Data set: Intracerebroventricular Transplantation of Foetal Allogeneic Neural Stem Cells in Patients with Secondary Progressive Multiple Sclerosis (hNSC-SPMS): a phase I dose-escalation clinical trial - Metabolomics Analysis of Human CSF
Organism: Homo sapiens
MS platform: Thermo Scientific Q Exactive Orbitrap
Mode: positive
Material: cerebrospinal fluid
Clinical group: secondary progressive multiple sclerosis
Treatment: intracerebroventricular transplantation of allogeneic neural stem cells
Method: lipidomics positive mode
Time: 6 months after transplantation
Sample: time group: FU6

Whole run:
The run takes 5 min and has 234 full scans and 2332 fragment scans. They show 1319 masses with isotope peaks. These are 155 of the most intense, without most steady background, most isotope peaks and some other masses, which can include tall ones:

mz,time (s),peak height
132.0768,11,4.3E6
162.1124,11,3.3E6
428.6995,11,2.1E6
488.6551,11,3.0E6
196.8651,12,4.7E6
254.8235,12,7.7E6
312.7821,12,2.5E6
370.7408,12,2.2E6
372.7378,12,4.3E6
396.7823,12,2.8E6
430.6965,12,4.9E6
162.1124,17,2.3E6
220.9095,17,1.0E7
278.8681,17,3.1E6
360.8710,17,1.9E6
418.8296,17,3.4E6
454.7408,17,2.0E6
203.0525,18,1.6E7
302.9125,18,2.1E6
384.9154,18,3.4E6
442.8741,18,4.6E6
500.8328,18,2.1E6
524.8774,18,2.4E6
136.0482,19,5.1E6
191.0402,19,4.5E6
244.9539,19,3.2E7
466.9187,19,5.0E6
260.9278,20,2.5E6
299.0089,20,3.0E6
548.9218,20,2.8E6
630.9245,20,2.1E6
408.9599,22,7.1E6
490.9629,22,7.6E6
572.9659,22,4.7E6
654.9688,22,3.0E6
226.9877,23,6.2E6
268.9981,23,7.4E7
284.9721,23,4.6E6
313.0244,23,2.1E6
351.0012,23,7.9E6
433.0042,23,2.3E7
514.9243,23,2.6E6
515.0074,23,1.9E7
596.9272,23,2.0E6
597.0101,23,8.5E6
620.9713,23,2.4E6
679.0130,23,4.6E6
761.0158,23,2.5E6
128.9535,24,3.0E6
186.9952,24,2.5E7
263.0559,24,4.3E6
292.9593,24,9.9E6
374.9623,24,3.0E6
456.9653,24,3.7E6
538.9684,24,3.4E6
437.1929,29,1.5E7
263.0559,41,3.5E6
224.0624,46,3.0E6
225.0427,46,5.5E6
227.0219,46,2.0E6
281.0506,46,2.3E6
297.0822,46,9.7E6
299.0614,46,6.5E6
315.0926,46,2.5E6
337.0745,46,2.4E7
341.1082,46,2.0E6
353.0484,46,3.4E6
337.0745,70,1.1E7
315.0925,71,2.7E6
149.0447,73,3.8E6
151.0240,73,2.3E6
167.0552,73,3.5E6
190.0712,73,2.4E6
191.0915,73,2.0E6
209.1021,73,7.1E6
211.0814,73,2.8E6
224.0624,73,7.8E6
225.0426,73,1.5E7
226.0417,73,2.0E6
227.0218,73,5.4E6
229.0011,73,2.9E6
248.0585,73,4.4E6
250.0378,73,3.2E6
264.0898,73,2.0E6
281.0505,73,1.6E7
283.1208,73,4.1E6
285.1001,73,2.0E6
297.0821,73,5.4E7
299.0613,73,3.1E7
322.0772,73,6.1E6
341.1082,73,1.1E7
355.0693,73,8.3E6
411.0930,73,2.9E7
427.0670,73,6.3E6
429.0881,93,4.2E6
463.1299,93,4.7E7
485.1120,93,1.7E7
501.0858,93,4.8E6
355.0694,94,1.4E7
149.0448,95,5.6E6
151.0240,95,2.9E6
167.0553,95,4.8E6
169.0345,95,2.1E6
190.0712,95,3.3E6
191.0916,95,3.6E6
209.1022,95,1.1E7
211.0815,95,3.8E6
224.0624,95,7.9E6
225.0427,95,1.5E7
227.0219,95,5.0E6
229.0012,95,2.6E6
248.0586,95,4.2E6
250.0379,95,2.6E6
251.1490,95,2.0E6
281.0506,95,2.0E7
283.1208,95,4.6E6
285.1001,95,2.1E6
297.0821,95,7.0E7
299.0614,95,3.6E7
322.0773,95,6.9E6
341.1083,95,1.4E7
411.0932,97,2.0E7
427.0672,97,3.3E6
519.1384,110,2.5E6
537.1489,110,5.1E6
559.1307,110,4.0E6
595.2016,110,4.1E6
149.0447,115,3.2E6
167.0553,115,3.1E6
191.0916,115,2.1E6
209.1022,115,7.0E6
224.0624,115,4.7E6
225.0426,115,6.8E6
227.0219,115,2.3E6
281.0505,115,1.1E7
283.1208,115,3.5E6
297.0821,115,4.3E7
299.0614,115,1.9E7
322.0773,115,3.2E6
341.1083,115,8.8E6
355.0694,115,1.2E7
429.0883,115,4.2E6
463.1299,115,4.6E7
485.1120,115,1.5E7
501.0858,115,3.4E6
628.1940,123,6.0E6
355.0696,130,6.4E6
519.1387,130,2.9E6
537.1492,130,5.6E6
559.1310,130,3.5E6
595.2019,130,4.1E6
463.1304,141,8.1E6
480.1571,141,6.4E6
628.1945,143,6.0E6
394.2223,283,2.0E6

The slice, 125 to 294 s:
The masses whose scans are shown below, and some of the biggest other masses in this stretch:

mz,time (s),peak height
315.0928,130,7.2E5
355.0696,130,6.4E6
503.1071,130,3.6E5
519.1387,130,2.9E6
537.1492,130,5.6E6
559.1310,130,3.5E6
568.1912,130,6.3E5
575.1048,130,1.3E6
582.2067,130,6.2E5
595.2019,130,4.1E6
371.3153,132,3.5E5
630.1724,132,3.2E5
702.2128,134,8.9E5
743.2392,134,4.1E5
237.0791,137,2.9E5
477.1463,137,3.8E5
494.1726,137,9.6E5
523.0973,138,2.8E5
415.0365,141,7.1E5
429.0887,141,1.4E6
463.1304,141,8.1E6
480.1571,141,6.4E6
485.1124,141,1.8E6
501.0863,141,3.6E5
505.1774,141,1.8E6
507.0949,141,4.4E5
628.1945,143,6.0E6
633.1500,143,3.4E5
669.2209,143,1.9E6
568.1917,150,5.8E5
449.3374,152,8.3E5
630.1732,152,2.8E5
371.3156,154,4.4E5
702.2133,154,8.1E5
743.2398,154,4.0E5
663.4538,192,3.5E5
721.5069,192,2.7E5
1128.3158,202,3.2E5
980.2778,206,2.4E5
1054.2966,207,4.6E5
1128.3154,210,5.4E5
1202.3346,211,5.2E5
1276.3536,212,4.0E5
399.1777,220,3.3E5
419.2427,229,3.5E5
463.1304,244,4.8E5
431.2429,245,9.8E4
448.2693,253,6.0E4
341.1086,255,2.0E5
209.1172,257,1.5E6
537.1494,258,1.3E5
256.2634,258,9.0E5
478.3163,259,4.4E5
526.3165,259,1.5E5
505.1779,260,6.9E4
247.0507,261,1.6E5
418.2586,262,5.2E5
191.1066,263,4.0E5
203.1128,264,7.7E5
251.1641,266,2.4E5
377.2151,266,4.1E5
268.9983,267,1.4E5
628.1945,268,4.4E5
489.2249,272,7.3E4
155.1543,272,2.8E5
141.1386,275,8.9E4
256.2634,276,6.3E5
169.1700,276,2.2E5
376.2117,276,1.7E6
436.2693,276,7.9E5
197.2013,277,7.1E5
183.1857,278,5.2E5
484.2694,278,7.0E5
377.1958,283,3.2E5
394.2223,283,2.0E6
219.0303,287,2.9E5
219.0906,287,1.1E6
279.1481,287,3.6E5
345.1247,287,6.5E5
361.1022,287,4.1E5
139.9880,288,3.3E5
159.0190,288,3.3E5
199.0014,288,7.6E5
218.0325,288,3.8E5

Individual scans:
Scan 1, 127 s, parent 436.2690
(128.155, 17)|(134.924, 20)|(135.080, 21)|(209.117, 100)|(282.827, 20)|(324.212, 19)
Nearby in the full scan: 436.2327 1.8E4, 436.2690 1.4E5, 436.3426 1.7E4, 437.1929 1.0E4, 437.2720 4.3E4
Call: Likely CC(C)OCC(O)COc1ccc(C(C)(C)c2ccc(OCC(O)CO)cc2)cc1 (C24H34O6, [M+NH4]+). Confidence 0.73. Likely class: Benzene and substituted derivatives. A better scan would help confirm this.
Chance of each structure for C24H34O6 [M+NH4]+:
  CC(C)OCC(O)COc1ccc(C(C)(C)c2ccc(OCC(O)CO)cc2)cc1, p=0.73
  none of these, p=0.27
Annotated peaks:
  324.212 C22H28O2+•
  209.117 C12H17O3+
  135.080 C9H11O+

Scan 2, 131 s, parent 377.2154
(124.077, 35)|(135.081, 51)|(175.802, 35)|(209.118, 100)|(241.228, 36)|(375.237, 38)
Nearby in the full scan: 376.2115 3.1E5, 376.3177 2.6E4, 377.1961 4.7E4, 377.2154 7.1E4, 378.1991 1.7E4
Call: Ion formula C21H30NO5+; adduct and structure open. Confidence 0.90. Likely class: Benzene and substituted derivatives. What was isolated is the M+1 isotope of that ion.

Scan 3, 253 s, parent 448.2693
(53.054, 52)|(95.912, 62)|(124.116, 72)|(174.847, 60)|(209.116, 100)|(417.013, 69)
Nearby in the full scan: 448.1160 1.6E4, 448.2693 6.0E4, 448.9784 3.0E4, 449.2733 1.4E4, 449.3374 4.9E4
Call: Ion formula probably C25H38NO6+. A better scan would help confirm this. Some main peaks are unassigned, so the spectrum may be mixed.

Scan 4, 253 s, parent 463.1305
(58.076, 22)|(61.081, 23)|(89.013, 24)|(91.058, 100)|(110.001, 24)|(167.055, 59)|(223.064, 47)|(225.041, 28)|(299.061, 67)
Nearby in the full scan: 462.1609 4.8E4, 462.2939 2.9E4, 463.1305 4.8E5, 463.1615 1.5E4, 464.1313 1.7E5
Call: Likely siloxane background ion. Confidence 0.88.

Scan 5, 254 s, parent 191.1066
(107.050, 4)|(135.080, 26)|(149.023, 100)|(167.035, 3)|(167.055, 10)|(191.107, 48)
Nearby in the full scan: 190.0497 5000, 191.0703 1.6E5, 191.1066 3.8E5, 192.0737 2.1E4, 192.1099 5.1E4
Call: Ion formula C12H15O2+; adduct and structure open. This ion alone may not settle the call. Some main peaks are unassigned, so the spectrum may be mixed.

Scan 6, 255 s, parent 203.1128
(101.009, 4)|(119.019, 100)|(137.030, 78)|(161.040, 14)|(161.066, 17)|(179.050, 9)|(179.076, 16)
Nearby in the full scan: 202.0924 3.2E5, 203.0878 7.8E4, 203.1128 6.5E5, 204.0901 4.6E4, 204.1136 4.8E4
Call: Reads as magnesium adduct ion (MgC8H19O4+). Confidence 0.80.

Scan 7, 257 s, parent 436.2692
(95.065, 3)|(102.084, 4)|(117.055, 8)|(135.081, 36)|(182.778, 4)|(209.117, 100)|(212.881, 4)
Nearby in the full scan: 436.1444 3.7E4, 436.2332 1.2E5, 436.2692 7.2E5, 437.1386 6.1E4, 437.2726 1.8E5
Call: Likely CC(C)OCC(O)COc1ccc(C(C)(C)c2ccc(OCC(O)CO)cc2)cc1 (C24H34O6, [M+NH4]+). Confidence 0.78. Likely class: Benzene and substituted derivatives.
Chance of each structure for C24H34O6 [M+NH4]+:
  CC(C)OCC(O)COc1ccc(C(C)(C)c2ccc(OCC(O)CO)cc2)cc1, p=0.78
  none of these, p=0.22
Annotated peaks:
  209.117 C12H17O3+
  135.081 C9H11O+
  117.055 C5H9O3+

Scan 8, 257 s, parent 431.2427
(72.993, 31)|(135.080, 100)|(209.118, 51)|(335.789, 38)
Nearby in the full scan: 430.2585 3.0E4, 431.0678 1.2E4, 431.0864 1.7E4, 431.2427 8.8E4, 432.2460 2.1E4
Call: Ion formula probably C25H35O6+. Confidence 0.79.
Annotated peaks:
  209.118 C12H17O3+
  135.080 C9H11O+
  72.993 C2HO3+

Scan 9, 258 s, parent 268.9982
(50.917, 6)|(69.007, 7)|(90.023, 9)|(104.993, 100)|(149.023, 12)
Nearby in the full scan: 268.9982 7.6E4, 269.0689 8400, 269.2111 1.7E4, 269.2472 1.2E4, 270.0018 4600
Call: Reads as salt cluster ion (C6H9O6Na4+). A better scan would help confirm this. Confidence 0.95.

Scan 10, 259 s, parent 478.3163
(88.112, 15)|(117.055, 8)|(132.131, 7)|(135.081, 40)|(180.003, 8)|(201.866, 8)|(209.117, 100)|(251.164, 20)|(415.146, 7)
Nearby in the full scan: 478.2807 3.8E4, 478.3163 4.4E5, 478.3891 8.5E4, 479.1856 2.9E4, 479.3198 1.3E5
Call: [M+NH4]+ of C27H40O6; a weak lead is CC(C)OCC(O)COc1ccc(C(C)(C)c2ccc(OCC(O)COC(C)C)cc2)cc1 or something close to it. Confidence 0.51. Likely class: Benzene and substituted derivatives.
Chance of each structure for C27H40O6 [M+NH4]+:
  CC(C)OCC(O)COc1ccc(C(C)(C)c2ccc(OCC(O)COC(C)C)cc2)cc1, p=0.41
  none of these, p=0.59
Annotated peaks:
  251.164 C15H23O3+
  209.117 C12H17O3+
  135.081 C9H11O+
  117.055 C5H9O3+

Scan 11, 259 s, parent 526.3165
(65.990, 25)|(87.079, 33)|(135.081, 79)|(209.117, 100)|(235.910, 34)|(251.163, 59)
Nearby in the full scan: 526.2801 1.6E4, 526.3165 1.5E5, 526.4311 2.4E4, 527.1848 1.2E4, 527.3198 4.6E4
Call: Likely formula C31H40O6 ([M+NH4]+, ion C31H44NO6+). Confidence 0.87. Likely class: Benzene and substituted derivatives. A better scan would help confirm this.
Chance of each structure for C31H40O6 [M+NH4]+:
  CC(C)OCC(O)COc1ccc(C(C)(C)c2ccc(OCC(O)COCc3ccccc3)cc2)cc1 (in silico), p=0.17
  none of these, p=0.83
Annotated peaks:
  251.163 C15H23O3+
  209.117 C12H17O3+
  135.081 C9H11O+

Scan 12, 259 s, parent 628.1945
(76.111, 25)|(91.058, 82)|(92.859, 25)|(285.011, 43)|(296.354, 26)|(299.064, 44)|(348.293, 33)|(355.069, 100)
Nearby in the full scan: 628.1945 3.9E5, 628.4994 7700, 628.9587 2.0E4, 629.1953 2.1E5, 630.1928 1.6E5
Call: Likely siloxane background ion. Confidence 0.95.

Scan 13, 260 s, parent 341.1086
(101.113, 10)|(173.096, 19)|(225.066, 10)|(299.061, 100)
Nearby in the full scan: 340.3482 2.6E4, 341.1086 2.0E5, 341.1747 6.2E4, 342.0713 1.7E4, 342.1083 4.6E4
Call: Likely siloxane background ion. A better scan would help confirm this. Confidence 0.93.

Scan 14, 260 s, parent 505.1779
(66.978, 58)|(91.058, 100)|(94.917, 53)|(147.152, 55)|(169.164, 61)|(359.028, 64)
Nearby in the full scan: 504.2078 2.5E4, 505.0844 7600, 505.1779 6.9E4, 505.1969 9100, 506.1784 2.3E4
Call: Likely siloxane background ion. A better scan would help confirm this. Confidence 0.93.

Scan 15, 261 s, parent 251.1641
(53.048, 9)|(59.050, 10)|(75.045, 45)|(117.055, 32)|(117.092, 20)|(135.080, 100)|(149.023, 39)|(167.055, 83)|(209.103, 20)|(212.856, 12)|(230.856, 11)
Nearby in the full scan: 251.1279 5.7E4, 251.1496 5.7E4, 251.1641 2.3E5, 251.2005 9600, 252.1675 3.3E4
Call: Ion formula probably C15H23O3+. Confidence 0.76.
Annotated peaks:
  135.080 C9H11O+ (C6H12O2 lost)
  117.092 C6H13O2+ (C9H10O lost)
  117.055 C5H9O3+ (C10H14 lost)
  75.045 C3H7O2+ (C12H16O lost)
  59.050 C3H7O+ (C12H16O2 lost)

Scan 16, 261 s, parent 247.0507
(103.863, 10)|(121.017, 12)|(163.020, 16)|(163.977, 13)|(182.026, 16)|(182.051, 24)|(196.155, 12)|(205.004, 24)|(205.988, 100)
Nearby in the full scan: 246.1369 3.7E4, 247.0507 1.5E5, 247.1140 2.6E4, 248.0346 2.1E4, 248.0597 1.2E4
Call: Likely metal adduct ion. Confidence 0.59.

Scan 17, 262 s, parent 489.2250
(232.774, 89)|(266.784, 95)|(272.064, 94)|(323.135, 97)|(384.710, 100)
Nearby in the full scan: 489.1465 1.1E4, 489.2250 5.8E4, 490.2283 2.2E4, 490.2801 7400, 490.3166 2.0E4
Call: Ion formula C28H34NaO6+; adduct and structure open. This ion alone may not settle the call. Some main peaks are unassigned, so the spectrum may be mixed.

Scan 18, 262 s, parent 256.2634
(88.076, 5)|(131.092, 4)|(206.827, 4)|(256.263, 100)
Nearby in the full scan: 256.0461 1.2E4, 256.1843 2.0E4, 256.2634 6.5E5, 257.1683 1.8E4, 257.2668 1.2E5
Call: Likely formula C16H33NO ([M+H]+, ion C16H34NO+).

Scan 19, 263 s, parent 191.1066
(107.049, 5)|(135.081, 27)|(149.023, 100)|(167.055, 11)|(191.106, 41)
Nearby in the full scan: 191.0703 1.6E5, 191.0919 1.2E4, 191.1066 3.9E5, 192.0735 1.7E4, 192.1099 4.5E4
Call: Ion formula C12H15O2+; adduct and structure open. This ion alone may not settle the call. Some main peaks are unassigned, so the spectrum may be mixed.

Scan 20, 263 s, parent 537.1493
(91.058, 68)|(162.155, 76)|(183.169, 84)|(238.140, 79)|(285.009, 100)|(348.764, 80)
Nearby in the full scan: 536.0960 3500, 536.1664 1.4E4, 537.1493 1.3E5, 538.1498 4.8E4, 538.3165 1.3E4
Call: Likely siloxane background ion. A better scan would help confirm this. Confidence 0.93.

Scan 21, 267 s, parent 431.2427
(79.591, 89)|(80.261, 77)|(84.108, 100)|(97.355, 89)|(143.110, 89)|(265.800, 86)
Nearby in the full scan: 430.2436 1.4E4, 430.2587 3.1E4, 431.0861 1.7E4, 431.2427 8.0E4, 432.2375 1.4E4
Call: Ion formula probably C25H35O6+. A better scan would help confirm this. Some main peaks are unassigned, so the spectrum may be mixed.

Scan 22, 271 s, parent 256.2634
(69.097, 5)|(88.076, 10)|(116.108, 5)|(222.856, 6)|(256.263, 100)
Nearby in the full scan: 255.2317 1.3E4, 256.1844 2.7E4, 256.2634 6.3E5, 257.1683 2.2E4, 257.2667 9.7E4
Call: Ion formula C16H34NO+; adduct and structure open. Confidence 1.00.
Chance of each structure for C16H33NO [M+H]+:
  Palmitamide, CCCCCCCCCCCCCCCC(N)=O, p=0.34
  none of these, p=0.66
Annotated peaks:
  256.263 precursor
  116.108 C6H14NO+ (C10H20 lost)
  88.076 C4H10NO+ (C12H24 lost)

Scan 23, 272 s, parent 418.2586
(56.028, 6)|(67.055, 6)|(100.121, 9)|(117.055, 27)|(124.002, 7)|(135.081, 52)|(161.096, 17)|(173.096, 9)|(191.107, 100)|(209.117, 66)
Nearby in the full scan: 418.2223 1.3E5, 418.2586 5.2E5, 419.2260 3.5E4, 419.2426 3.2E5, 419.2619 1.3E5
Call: Likely formula C24H32O5 ([M+NH4]+, ion C24H36NO5+). Confidence 0.99.
Chance of each structure for C24H32O5 [M+NH4]+:
  CCCOCC(O)COc1ccc(C(C)(C)c2ccc(OCC3CO3)cc2)cc1, p=0.27
  CC(C)OCC(O)COc1ccc(C(C)(C)c2ccc(OCC3CO3)cc2)cc1 (in silico), p=0.16
  none of these, p=0.57
Annotated peaks:
  209.117 C12H17O3+
  191.107 C12H15O2+
  173.096 C12H13O+
  161.096 C11H13O+
  135.081 C9H11O+
  117.055 C5H9O3+
  67.055 C5H7+

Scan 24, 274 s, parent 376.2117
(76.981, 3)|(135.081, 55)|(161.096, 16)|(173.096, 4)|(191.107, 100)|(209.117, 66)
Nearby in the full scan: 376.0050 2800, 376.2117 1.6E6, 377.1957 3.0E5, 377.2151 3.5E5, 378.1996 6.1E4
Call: Neutral formula C21H26O5 ([M+NH4]+); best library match Bisphenol A (2,3-dihydroxypropyl) glycidyl ether, SMILES CC(C)(c1ccc(OCC(O)CO)cc1)c1ccc(OCC2CO2)cc1.
Annotated peaks:
  209.117 C12H17O3+ (C9H13NO2 lost)
  191.107 C12H15O2+ (C9H15NO3 lost)
  173.096 C12H13O+
  161.096 C11H13O+
  135.081 C9H11O+

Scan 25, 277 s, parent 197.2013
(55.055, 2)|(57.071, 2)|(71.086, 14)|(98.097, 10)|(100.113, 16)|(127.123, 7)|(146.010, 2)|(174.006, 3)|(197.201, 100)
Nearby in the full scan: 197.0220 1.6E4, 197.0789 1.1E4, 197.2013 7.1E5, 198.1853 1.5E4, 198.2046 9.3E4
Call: Ion formula C12H25N2+; adduct and structure open. Confidence 0.99.
Annotated peaks:
  197.201 precursor
  127.123 C7H15N2+ (C5H10 lost)
  100.113 C6H14N+ (C6H11N lost)
  98.097 C6H12N+ (C6H13N lost)
  71.086 C5H11+ (C7H14N2 lost)
  57.071 C4H9+ (C8H16N2 lost)
  55.055 C4H7+ (C8H18N2 lost)

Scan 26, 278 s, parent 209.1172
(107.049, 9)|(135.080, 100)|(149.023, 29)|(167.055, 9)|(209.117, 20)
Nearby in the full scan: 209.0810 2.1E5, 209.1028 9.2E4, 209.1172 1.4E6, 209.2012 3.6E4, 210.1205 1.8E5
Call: Ion formula C12H17O3+; adduct and structure open. May be an in-source fragment. Confidence 0.99.
Annotated peaks:
  209.117 precursor
  135.080 C9H11O+ (C3H6O2 lost)
  107.049 C7H7O+ (C5H10O2 lost)

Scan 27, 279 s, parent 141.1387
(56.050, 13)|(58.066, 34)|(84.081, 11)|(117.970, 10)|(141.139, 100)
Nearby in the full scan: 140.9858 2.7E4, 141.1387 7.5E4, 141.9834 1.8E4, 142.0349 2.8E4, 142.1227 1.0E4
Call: Ion formula C8H17N2+; adduct and structure open. Confidence 1.00.
Annotated peaks:
  141.139 precursor
  84.081 C5H10N+ (C3H7N lost)
  58.066 C3H8N+ (C5H9N lost)
  56.050 C3H6N+ (C5H11N lost)

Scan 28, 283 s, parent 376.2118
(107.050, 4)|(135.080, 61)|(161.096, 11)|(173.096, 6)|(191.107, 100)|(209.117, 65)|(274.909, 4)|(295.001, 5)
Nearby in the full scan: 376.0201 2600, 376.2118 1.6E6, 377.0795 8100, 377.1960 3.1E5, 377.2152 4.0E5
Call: Putatively Bisphenol A (2,3-dihydroxypropyl) glycidyl ether (C21H26O5, [M+NH4]+): CC(C)(c1ccc(OCC(O)CO)cc1)c1ccc(OCC2CO2)cc1.
Annotated peaks:
  209.117 C12H17O3+ (C9H13NO2 lost)
  191.107 C12H15O2+ (C9H15NO3 lost)
  173.096 C12H13O+
  161.096 C11H13O+
  135.080 C9H11O+

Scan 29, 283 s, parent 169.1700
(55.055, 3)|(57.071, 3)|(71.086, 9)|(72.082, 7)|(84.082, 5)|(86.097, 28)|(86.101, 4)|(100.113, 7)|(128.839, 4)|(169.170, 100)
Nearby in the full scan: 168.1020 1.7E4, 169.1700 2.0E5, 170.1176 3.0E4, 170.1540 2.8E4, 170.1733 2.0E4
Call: Ion formula C10H21N2+; adduct and structure open. Confidence 0.99.
Annotated peaks:
  169.170 precursor
  100.113 C6H14N+ (C4H7N lost)
  86.097 C5H12N+ (C5H9N lost)
  84.082 C5H10N+ (C5H11N lost)
  72.082 C4H10N+ (C6H11N lost)
  71.086 C5H11+ (C5H10N2 lost)
  57.071 C4H9+ (C6H12N2 lost)
  55.055 C4H7+ (C6H14N2 lost)

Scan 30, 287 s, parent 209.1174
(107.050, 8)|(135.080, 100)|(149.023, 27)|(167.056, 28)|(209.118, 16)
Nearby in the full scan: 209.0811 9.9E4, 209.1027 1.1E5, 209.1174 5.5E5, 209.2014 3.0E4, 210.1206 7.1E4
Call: Ion formula C12H17O3+; adduct and structure open. May be an in-source fragment. Confidence 0.99.
Annotated peaks:
  209.118 precursor
  135.080 C9H11O+ (C3H6O2 lost)
  107.050 C7H7O+ (C5H10O2 lost)

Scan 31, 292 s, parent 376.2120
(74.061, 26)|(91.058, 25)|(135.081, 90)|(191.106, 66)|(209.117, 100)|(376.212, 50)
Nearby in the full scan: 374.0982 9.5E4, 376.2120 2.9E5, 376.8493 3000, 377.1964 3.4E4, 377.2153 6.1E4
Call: Ion formula C21H30NO5+; adduct and structure open. Confidence 1.00. Likely class: Benzene and substituted derivatives.
Annotated peaks:
  376.212 precursor
  209.117 C12H17O3+ (C9H13NO2 lost)
  191.106 C12H15O2+ (C9H15NO3 lost)
  135.081 C9H11O+

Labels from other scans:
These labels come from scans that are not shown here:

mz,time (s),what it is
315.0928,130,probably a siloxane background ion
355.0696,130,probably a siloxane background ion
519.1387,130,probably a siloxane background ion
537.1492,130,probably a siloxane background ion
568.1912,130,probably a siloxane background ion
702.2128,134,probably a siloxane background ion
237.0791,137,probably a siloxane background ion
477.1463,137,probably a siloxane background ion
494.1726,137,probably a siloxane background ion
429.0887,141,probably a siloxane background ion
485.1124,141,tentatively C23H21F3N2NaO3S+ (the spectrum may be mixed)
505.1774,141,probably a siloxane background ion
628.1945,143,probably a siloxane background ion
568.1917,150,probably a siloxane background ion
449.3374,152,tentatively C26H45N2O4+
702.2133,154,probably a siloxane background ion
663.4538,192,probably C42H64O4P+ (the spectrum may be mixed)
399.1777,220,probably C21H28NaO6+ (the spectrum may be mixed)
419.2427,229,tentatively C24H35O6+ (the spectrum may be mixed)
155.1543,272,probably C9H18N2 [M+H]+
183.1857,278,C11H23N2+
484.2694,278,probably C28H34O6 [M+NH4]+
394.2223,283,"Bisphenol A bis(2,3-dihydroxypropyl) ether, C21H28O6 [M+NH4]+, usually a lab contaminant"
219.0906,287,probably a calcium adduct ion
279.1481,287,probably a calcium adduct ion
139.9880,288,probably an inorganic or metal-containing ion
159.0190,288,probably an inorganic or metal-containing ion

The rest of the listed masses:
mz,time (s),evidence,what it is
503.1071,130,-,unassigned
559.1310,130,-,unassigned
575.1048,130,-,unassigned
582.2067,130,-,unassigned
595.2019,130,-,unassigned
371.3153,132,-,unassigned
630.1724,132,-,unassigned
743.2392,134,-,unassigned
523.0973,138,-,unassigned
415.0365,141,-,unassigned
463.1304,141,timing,probably [M+H]+ of the molecule that gives 485.1124 (tentatively C23H21F3N2O3S)
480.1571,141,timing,probably [M+NH4]+ of the molecule that gives 485.1124 (tentatively C23H21F3N2O3S)
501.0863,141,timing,probably [M+K]+ of the molecule that gives 485.1124 (tentatively C23H21F3N2O3S)
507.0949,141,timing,probably [M+2Na-H]+ of the molecule that gives 485.1124 (tentatively C23H21F3N2O3S)
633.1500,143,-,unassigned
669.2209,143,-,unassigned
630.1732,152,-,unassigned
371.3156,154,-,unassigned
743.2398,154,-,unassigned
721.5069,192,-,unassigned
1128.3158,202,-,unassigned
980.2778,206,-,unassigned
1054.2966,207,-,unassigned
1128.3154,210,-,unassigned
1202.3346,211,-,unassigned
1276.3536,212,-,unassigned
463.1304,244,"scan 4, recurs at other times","probably a siloxane background ion (perhaps background, or a peak's tail)"
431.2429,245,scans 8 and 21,tentatively C25H35O6+
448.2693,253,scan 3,tentatively C25H38NO6+ (the spectrum may be mixed)
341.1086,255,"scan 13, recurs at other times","probably a siloxane background ion (perhaps background, or a peak's tail)"
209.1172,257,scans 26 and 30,C12H17O3+
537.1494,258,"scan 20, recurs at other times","probably a siloxane background ion (perhaps background, or a peak's tail)"
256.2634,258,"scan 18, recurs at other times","probably C16H33NO [M+H]+ (perhaps background, or a peak's tail)"
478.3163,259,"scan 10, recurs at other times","tentatively CC(C)OCC(O)COc1ccc(C(C)(C)c2ccc(OCC(O)COC(C)C)cc2)cc1 or an isomer, C27H40O6 [M+NH4]+, usually a lab contaminant (perhaps background, or a peak's tail)"
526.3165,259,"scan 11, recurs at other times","probably C31H40O6 [M+NH4]+ (perhaps background, or a peak's tail)"
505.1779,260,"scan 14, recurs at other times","probably a siloxane background ion (perhaps background, or a peak's tail)"
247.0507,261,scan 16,probably a metal adduct ion
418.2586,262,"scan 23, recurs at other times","probably C24H32O5 [M+NH4]+ (perhaps background, or a peak's tail)"
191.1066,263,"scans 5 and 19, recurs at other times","probably C12H15O2+ (the spectrum may be mixed) (perhaps background, or a peak's tail)"
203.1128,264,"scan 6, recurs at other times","probably a magnesium adduct ion (perhaps background, or a peak's tail)"
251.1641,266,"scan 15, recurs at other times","tentatively C15H23O3+ (perhaps background, or a peak's tail)"
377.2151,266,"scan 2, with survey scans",probably an isotope peak of 376.2117
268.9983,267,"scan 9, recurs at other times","probably a salt cluster ion (perhaps background, or a peak's tail)"
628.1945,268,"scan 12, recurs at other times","probably a siloxane background ion (perhaps background, or a peak's tail)"
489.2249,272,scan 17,probably C28H34NaO6+ (the spectrum may be mixed)
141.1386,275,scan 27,C8H17N2+
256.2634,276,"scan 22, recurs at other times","C16H34NO+ (perhaps background, or a peak's tail)"
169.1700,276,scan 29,C10H21N2+
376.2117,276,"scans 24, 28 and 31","putatively Bisphenol A (2,3-dihydroxypropyl) glycidyl ether, C21H26O5 [M+NH4]+, usually a lab contaminant"
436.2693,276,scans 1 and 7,"likely CC(C)OCC(O)COc1ccc(C(C)(C)c2ccc(OCC(O)CO)cc2)cc1, C24H34O6 [M+NH4]+, usually a lab contaminant"
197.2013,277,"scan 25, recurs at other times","C12H25N2+ (perhaps background, or a peak's tail)"
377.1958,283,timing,"probably [M+H]+ of the molecule that gives 394.2223 (Bisphenol A bis(2,3-dihydroxypropyl) ether), usually a lab contaminant"
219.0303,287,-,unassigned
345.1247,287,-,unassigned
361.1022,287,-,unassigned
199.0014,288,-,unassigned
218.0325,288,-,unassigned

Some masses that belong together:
- At 141 s, 5 masses probably come from one molecule, C23H21F3N2O3S: 485.1124 [M+Na]+, 463.1304 [M+H]+, 480.1571 [M+NH4]+, 501.0863 [M+K]+ and 507.0949 [M+2Na-H]+.
- At 283 s, 2 masses probably come from one molecule, Bisphenol A bis(2,3-dihydroxypropyl) ether (C21H28O6), usually a lab contaminant: 394.2223 [M+NH4]+ and 377.1958 [M+H]+.